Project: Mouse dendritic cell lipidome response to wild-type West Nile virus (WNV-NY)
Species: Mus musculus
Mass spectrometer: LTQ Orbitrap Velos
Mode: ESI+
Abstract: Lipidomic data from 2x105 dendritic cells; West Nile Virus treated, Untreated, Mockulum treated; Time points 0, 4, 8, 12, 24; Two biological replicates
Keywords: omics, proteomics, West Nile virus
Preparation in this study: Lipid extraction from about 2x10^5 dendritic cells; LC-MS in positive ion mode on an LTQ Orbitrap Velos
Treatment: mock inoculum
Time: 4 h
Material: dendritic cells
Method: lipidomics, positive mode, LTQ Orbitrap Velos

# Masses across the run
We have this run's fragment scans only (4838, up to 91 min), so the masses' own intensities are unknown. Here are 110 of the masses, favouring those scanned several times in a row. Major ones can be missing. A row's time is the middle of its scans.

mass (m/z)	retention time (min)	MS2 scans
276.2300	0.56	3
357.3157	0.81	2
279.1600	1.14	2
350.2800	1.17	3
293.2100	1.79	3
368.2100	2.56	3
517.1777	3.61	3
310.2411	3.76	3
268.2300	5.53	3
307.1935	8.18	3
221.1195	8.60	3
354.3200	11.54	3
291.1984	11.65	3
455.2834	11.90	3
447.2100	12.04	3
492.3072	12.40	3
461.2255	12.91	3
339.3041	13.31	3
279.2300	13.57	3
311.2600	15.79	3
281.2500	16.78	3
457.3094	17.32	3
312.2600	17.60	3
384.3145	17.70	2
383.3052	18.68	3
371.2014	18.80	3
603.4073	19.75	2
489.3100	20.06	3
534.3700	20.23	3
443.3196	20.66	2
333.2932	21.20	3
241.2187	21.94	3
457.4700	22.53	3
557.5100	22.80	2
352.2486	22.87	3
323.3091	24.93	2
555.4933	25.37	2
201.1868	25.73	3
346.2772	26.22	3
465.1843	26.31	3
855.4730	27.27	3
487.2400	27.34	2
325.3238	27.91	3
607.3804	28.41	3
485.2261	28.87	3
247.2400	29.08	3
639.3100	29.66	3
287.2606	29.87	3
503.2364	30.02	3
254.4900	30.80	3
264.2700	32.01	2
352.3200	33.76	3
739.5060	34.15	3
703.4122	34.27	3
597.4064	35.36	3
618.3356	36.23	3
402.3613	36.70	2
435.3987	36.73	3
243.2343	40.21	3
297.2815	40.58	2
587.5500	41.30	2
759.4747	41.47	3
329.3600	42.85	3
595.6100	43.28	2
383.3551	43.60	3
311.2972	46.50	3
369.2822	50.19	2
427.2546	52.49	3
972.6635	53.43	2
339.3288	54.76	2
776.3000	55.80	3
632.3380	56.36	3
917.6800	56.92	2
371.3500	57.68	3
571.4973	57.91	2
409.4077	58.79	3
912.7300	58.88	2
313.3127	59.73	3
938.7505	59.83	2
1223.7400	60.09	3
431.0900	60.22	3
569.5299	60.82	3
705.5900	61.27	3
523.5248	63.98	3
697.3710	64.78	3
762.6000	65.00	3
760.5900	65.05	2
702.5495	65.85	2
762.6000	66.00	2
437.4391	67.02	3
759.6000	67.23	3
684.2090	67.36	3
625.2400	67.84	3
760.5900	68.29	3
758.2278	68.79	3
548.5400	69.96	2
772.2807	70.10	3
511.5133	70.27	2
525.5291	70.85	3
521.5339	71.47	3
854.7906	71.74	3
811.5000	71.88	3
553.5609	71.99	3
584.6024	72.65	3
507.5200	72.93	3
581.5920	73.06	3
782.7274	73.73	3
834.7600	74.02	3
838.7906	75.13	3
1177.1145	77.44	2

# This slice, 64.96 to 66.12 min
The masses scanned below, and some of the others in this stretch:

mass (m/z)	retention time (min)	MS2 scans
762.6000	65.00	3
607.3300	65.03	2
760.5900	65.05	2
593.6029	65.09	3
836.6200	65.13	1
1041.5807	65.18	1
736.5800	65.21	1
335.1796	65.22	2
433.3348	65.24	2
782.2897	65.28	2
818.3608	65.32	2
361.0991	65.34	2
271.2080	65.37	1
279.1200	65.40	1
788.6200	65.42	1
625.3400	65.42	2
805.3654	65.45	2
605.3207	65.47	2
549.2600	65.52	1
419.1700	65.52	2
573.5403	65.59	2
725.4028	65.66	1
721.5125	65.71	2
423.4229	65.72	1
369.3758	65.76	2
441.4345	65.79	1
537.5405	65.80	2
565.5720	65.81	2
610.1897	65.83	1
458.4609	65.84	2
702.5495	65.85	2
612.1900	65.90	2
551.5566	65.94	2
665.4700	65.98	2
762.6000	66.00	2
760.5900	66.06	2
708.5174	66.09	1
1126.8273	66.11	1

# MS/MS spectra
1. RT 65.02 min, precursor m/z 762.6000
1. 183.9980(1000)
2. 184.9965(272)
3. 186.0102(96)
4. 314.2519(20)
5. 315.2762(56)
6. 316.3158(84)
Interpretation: Ion formula probably C42H83NO8P+. What was isolated is the M+2 isotope of that ion.

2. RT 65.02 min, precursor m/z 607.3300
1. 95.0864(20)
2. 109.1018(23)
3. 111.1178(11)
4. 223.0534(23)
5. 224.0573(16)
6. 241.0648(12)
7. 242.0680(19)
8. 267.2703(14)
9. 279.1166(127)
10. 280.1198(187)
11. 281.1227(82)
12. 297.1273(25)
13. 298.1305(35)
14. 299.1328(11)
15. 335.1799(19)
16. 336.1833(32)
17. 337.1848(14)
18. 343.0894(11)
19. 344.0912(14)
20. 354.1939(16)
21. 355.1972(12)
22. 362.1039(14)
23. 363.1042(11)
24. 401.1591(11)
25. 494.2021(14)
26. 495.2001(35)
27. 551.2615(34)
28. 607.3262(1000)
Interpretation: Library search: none. Formula: undetermined. Low-mass fragments fit 111.1178 C8H15+, 109.1018 C8H13+, 95.0864 C7H11+.

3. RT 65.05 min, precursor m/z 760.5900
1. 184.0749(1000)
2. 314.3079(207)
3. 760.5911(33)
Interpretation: Likely formula C42H82NO8P ([M+H]+, ion C42H83NO8P+). Estimated probability 0.93. Class: Glycerophospholipids.
Assigned peaks:
- 184.0749 C5H15NO4P+
- 314.3079 C19H40NO2+
- 760.5911 C42H83NO8P+ precursor

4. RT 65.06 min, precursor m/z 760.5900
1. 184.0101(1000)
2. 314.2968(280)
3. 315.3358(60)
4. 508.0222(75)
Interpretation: Composition C42H83NO8P+; not identified further. A better scan would help confirm this.

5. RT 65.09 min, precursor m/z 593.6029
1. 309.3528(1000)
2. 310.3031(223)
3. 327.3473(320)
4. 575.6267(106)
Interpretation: Ion formula probably C38H77N2O2+.

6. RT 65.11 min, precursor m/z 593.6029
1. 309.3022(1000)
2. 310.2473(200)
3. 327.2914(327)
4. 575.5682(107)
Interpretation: Ion formula probably C38H77N2O2+. A better scan would help confirm this.

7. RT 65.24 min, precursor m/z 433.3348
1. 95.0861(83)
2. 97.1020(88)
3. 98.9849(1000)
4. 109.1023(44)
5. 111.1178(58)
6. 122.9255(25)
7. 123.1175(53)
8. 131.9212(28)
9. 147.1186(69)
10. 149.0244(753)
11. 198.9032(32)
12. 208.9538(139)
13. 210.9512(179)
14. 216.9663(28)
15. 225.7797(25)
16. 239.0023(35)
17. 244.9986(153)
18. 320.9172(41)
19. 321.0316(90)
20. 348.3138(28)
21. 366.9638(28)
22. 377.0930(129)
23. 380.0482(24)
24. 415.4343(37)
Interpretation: Ion formula probably C27H45O4+.

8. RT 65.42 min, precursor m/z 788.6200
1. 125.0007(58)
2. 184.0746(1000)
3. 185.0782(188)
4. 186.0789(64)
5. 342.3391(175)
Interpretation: Lipid: PC 36:1 (C44H86NO8P, [M+H]+). Sum composition; the individual chains are not resolved.
Assigned peaks:
- 125.0007 C2H6O4P+
- 184.0746 C5H15NO4P+
- 342.3391 C21H44NO2+

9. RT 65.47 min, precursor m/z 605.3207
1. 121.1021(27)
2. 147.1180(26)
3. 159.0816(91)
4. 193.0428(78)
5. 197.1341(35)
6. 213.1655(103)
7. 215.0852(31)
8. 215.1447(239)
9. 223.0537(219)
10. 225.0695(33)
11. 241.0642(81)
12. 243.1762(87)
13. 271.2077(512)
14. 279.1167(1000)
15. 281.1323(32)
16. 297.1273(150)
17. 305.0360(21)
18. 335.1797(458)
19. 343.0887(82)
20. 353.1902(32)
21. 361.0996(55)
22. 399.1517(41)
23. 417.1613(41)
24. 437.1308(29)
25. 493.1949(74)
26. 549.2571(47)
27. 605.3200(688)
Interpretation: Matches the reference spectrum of Bis (2,4-di-tert-butylphenyl) pentaerythritol diphosphite. Formula C33H50O6P2, ion [M+H]+, structure CC(C)(C)c1ccc(OP2OCC3(CO2)COP(Oc2ccc(C(C)(C)C)cc2C(C)(C)C)OC3)c(C(C)(C)C)c1.
Assigned peaks:
- 159.0816 C11H11O+
- 213.1655 C16H21+
- 215.1447 C15H19O+
- 223.0537 C11H12O3P+
- 243.1762 C17H23O+
- 271.2077 C19H27O+
- 279.1167 C15H20O3P+
- 335.1797 C19H28O3P+
- 605.3200 C33H51O6P2+ precursor

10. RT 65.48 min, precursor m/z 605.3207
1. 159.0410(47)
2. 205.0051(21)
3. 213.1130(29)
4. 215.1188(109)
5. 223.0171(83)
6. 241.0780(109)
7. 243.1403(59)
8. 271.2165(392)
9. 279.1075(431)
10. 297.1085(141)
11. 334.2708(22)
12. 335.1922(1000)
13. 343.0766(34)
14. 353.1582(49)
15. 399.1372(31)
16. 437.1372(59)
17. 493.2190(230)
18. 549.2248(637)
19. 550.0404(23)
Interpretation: [M+H]+ of C33H50O6P2, probably Bis (2,4-di-tert-butylphenyl) pentaerythritol diphosphite, CC(C)(C)c1ccc(OP2OCC3(CO2)COP(Oc2ccc(C(C)(C)C)cc2C(C)(C)C)OC3)c(C(C)(C)C)c1. Estimated probability 0.73. Class: Benzene and substituted derivatives. A better scan would help confirm this.
Assigned peaks:
- 241.0780 C8H19O4P2+
- 243.1403 C16H19O2+
- 335.1922 C16H33O3P2+
Candidates for C33H50O6P2 [M+H]+, with the chance of each:
- Bis (2,4-di-tert-butylphenyl) pentaerythritol diphosphite, CC(C)(C)c1ccc(OP2OCC3(CO2)COP(Oc2ccc(C(C)(C)C)cc2C(C)(C)C)OC3)c(C(C)(C)C)c1: 0.73
- other: 0.27

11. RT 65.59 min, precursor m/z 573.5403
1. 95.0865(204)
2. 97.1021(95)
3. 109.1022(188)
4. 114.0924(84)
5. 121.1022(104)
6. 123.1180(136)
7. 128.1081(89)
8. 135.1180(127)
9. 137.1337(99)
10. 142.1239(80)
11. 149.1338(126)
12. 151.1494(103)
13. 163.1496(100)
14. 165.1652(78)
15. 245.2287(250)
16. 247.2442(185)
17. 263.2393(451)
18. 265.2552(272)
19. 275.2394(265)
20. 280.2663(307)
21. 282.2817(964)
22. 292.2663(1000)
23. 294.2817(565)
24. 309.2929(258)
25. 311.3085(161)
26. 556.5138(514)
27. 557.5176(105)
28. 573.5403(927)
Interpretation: Composition C37H69N2O2+; not identified further. Estimated probability 0.93. Class: Fatty Acyls.
Assigned peaks:
- 95.0865 C7H11+
- 97.1021 C7H13+
- 109.1022 C8H13+
- 114.0924 C6H12NO+
- 121.1022 C9H13+
- 123.1180 C9H15+
- 128.1081 C7H14NO+
- 135.1180 C10H15+
- 137.1337 C10H17+
- 142.1239 C8H16NO+
- 149.1338 C11H17+
- 151.1494 C11H19+
- 163.1496 C12H19+
- 165.1652 C12H21+
- 245.2287 C18H29+
- 247.2442 C18H31+
- 263.2393 C18H31O+
- 265.2552 C18H33O+
- 275.2394 C19H31O+
- 280.2663 C18H34NO+
- 282.2817 C18H36NO+
- 292.2663 C19H34NO+
- 294.2817 C19H36NO+
- 309.2929 C19H37N2O+
- 311.3085 C19H39N2O+
- 556.5138 C37H66NO2+
- 573.5403 C37H69N2O2+ precursor

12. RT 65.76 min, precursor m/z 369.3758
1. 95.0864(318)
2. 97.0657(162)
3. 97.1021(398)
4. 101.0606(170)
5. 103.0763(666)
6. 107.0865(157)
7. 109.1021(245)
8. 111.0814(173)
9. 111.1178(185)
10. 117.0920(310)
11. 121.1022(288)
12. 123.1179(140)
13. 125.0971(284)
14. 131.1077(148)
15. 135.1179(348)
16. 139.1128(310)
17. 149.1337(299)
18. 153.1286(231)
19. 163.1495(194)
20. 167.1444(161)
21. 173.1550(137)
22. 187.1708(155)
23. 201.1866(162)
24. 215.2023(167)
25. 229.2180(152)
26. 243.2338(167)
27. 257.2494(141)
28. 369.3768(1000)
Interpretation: Ion formula probably C24H49O2+. Estimated probability 0.89. Class: Fatty Acyls.
Assigned peaks:
- 95.0864 C7H11+
- 97.0657 C6H9O+
- 97.1021 C7H13+
- 101.0606 C5H9O2+
- 103.0763 C5H11O2+
- 107.0865 C8H11+
- 109.1021 C8H13+
- 111.0814 C7H11O+
- 111.1178 C8H15+
- 117.0920 C6H13O2+
- 121.1022 C9H13+
- 123.1179 C9H15+
- 125.0971 C8H13O+
- 131.1077 C7H15O2+
- 135.1179 C10H15+
- 139.1128 C9H15O+
- 149.1337 C11H17+
- 153.1286 C10H17O+
- 163.1495 C12H19+
- 167.1444 C11H19O+
- 173.1550 C10H21O2+
- 187.1708 C11H23O2+
- 201.1866 C12H25O2+
- 215.2023 C13H27O2+
- 229.2180 C14H29O2+
- 243.2338 C15H31O2+
- 257.2494 C16H33O2+
- 369.3768 C24H49O2+ precursor

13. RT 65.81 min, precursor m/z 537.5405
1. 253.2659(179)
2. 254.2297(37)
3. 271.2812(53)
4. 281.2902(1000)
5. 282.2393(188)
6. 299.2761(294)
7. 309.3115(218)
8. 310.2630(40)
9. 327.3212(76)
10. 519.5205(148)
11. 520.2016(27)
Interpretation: Composition C34H69N2O2+; not identified further. A better scan would help confirm this. Much of the strong signal is not assigned to this ion.

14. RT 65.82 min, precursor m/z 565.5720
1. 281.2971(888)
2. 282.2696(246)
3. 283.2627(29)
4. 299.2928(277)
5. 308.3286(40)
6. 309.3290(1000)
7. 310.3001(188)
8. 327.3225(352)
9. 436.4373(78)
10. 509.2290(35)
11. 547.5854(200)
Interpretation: Ion formula probably C36H73N2O2+. Estimated probability 0.87.
Assigned peaks:
- 281.2971 C18H37N2+
- 309.3290 C20H41N2+

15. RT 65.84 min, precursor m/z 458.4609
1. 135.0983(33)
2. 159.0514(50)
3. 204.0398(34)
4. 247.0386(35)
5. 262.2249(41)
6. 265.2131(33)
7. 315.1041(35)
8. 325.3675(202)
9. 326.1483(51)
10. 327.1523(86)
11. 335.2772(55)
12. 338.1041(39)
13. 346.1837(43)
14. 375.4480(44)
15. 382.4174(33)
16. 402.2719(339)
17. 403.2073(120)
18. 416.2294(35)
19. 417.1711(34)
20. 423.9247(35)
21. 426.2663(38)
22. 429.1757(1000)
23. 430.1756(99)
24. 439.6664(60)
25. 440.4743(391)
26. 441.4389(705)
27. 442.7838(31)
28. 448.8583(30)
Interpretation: Ion formula probably C28H60NO3+.

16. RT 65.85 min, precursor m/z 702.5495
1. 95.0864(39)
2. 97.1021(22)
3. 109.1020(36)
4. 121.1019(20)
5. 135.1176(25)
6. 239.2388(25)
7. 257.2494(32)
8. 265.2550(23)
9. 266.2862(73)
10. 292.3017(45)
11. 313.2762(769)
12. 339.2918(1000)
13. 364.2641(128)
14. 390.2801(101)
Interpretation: Composition C39H77NO7P+; not identified further. Estimated probability 0.99. Class: Glycerophospholipids.
Assigned peaks:
- 266.2862 C18H36N+
- 292.3017 C20H38N+
- 313.2762 C19H37O3+
- 339.2918 C21H39O3+
- 364.2641 C18H39NO4P+
- 390.2801 C20H41NO4P+

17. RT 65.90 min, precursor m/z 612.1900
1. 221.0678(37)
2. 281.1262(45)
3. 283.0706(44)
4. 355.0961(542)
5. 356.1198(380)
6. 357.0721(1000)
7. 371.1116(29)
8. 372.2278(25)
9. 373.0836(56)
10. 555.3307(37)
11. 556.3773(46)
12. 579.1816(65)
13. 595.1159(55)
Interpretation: Reads as siloxane background ion. A better scan would help confirm this. Estimated probability 0.93.

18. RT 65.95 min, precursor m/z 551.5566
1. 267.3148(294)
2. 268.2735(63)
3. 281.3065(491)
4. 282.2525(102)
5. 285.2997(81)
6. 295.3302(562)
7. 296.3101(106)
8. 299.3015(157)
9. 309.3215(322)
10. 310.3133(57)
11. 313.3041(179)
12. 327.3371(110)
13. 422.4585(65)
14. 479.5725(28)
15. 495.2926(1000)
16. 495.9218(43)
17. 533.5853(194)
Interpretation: Ion formula probably C35H71N2O2+. A better scan would help confirm this. Much of the strong signal is not assigned to this ion.

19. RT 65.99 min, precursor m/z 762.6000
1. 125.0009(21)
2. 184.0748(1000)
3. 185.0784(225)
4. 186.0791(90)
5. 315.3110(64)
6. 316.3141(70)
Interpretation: Probably PC 34:1, C42H82NO8P, as [M+H]+. What was isolated is the M+2 isotope of that ion. Estimated probability 0.76.

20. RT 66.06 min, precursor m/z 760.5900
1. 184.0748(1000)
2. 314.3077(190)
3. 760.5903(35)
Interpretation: Likely formula C42H82NO8P ([M+H]+, ion C42H83NO8P+). Estimated probability 0.93. Class: Glycerophospholipids.
Assigned peaks:
- 184.0748 C5H15NO4P+
- 314.3077 C19H40NO2+
- 760.5903 C42H83NO8P+ precursor

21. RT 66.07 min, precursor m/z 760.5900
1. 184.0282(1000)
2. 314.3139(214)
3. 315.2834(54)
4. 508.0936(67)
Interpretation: Composition C42H83NO8P+; not identified further. A better scan would help confirm this.

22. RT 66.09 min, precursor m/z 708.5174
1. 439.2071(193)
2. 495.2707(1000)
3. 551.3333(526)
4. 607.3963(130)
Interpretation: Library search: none. Ranked ion formulas (unconfirmed): C44H71NO4P+ 0.14.

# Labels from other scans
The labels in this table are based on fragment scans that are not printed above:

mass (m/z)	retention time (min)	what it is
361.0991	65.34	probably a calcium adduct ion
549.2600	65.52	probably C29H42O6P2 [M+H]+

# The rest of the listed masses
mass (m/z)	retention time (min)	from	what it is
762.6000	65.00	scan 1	perhaps an isotope peak of C42H83NO8P+
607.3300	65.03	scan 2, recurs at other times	unlabelled (perhaps background, or a peak's tail)
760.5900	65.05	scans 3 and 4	probably C42H82NO8P [M+H]+
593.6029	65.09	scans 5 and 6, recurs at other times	tentatively C38H77N2O2+ (perhaps background, or a peak's tail)
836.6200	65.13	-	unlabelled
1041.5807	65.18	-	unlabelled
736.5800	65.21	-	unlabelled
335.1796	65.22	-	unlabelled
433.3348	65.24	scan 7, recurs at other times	tentatively C27H45O4+ (perhaps background, or a peak's tail)
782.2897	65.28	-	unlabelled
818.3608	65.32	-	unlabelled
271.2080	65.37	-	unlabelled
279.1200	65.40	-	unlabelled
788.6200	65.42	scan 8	PC 36:1, C44H86NO8P [M+H]+
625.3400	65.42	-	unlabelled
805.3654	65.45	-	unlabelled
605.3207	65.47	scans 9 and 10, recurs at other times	putatively Bis (2,4-di-tert-butylphenyl) pentaerythritol diphosphite, C33H50O6P2 [M+H]+, usually a lab contaminant (perhaps background, or a peak's tail)
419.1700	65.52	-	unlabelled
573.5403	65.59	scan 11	C37H69N2O2+
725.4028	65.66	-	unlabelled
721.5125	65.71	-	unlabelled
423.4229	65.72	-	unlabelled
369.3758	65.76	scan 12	tentatively C24H49O2+
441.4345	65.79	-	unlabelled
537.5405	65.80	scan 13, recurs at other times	probably C34H69N2O2+ (the spectrum may be mixed) (perhaps background, or a peak's tail)
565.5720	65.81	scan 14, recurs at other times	tentatively C36H73N2O2+ (perhaps background, or a peak's tail)
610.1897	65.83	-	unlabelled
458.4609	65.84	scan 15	tentatively C28H60NO3+
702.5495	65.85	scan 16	C39H77NO7P+
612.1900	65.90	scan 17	probably a siloxane background ion
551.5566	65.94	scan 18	tentatively C35H71N2O2+ (the spectrum may be mixed)
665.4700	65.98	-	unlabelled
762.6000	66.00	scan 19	perhaps an isotope peak of C42H83NO8P+
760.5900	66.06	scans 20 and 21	probably C42H82NO8P [M+H]+
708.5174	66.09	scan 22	unlabelled
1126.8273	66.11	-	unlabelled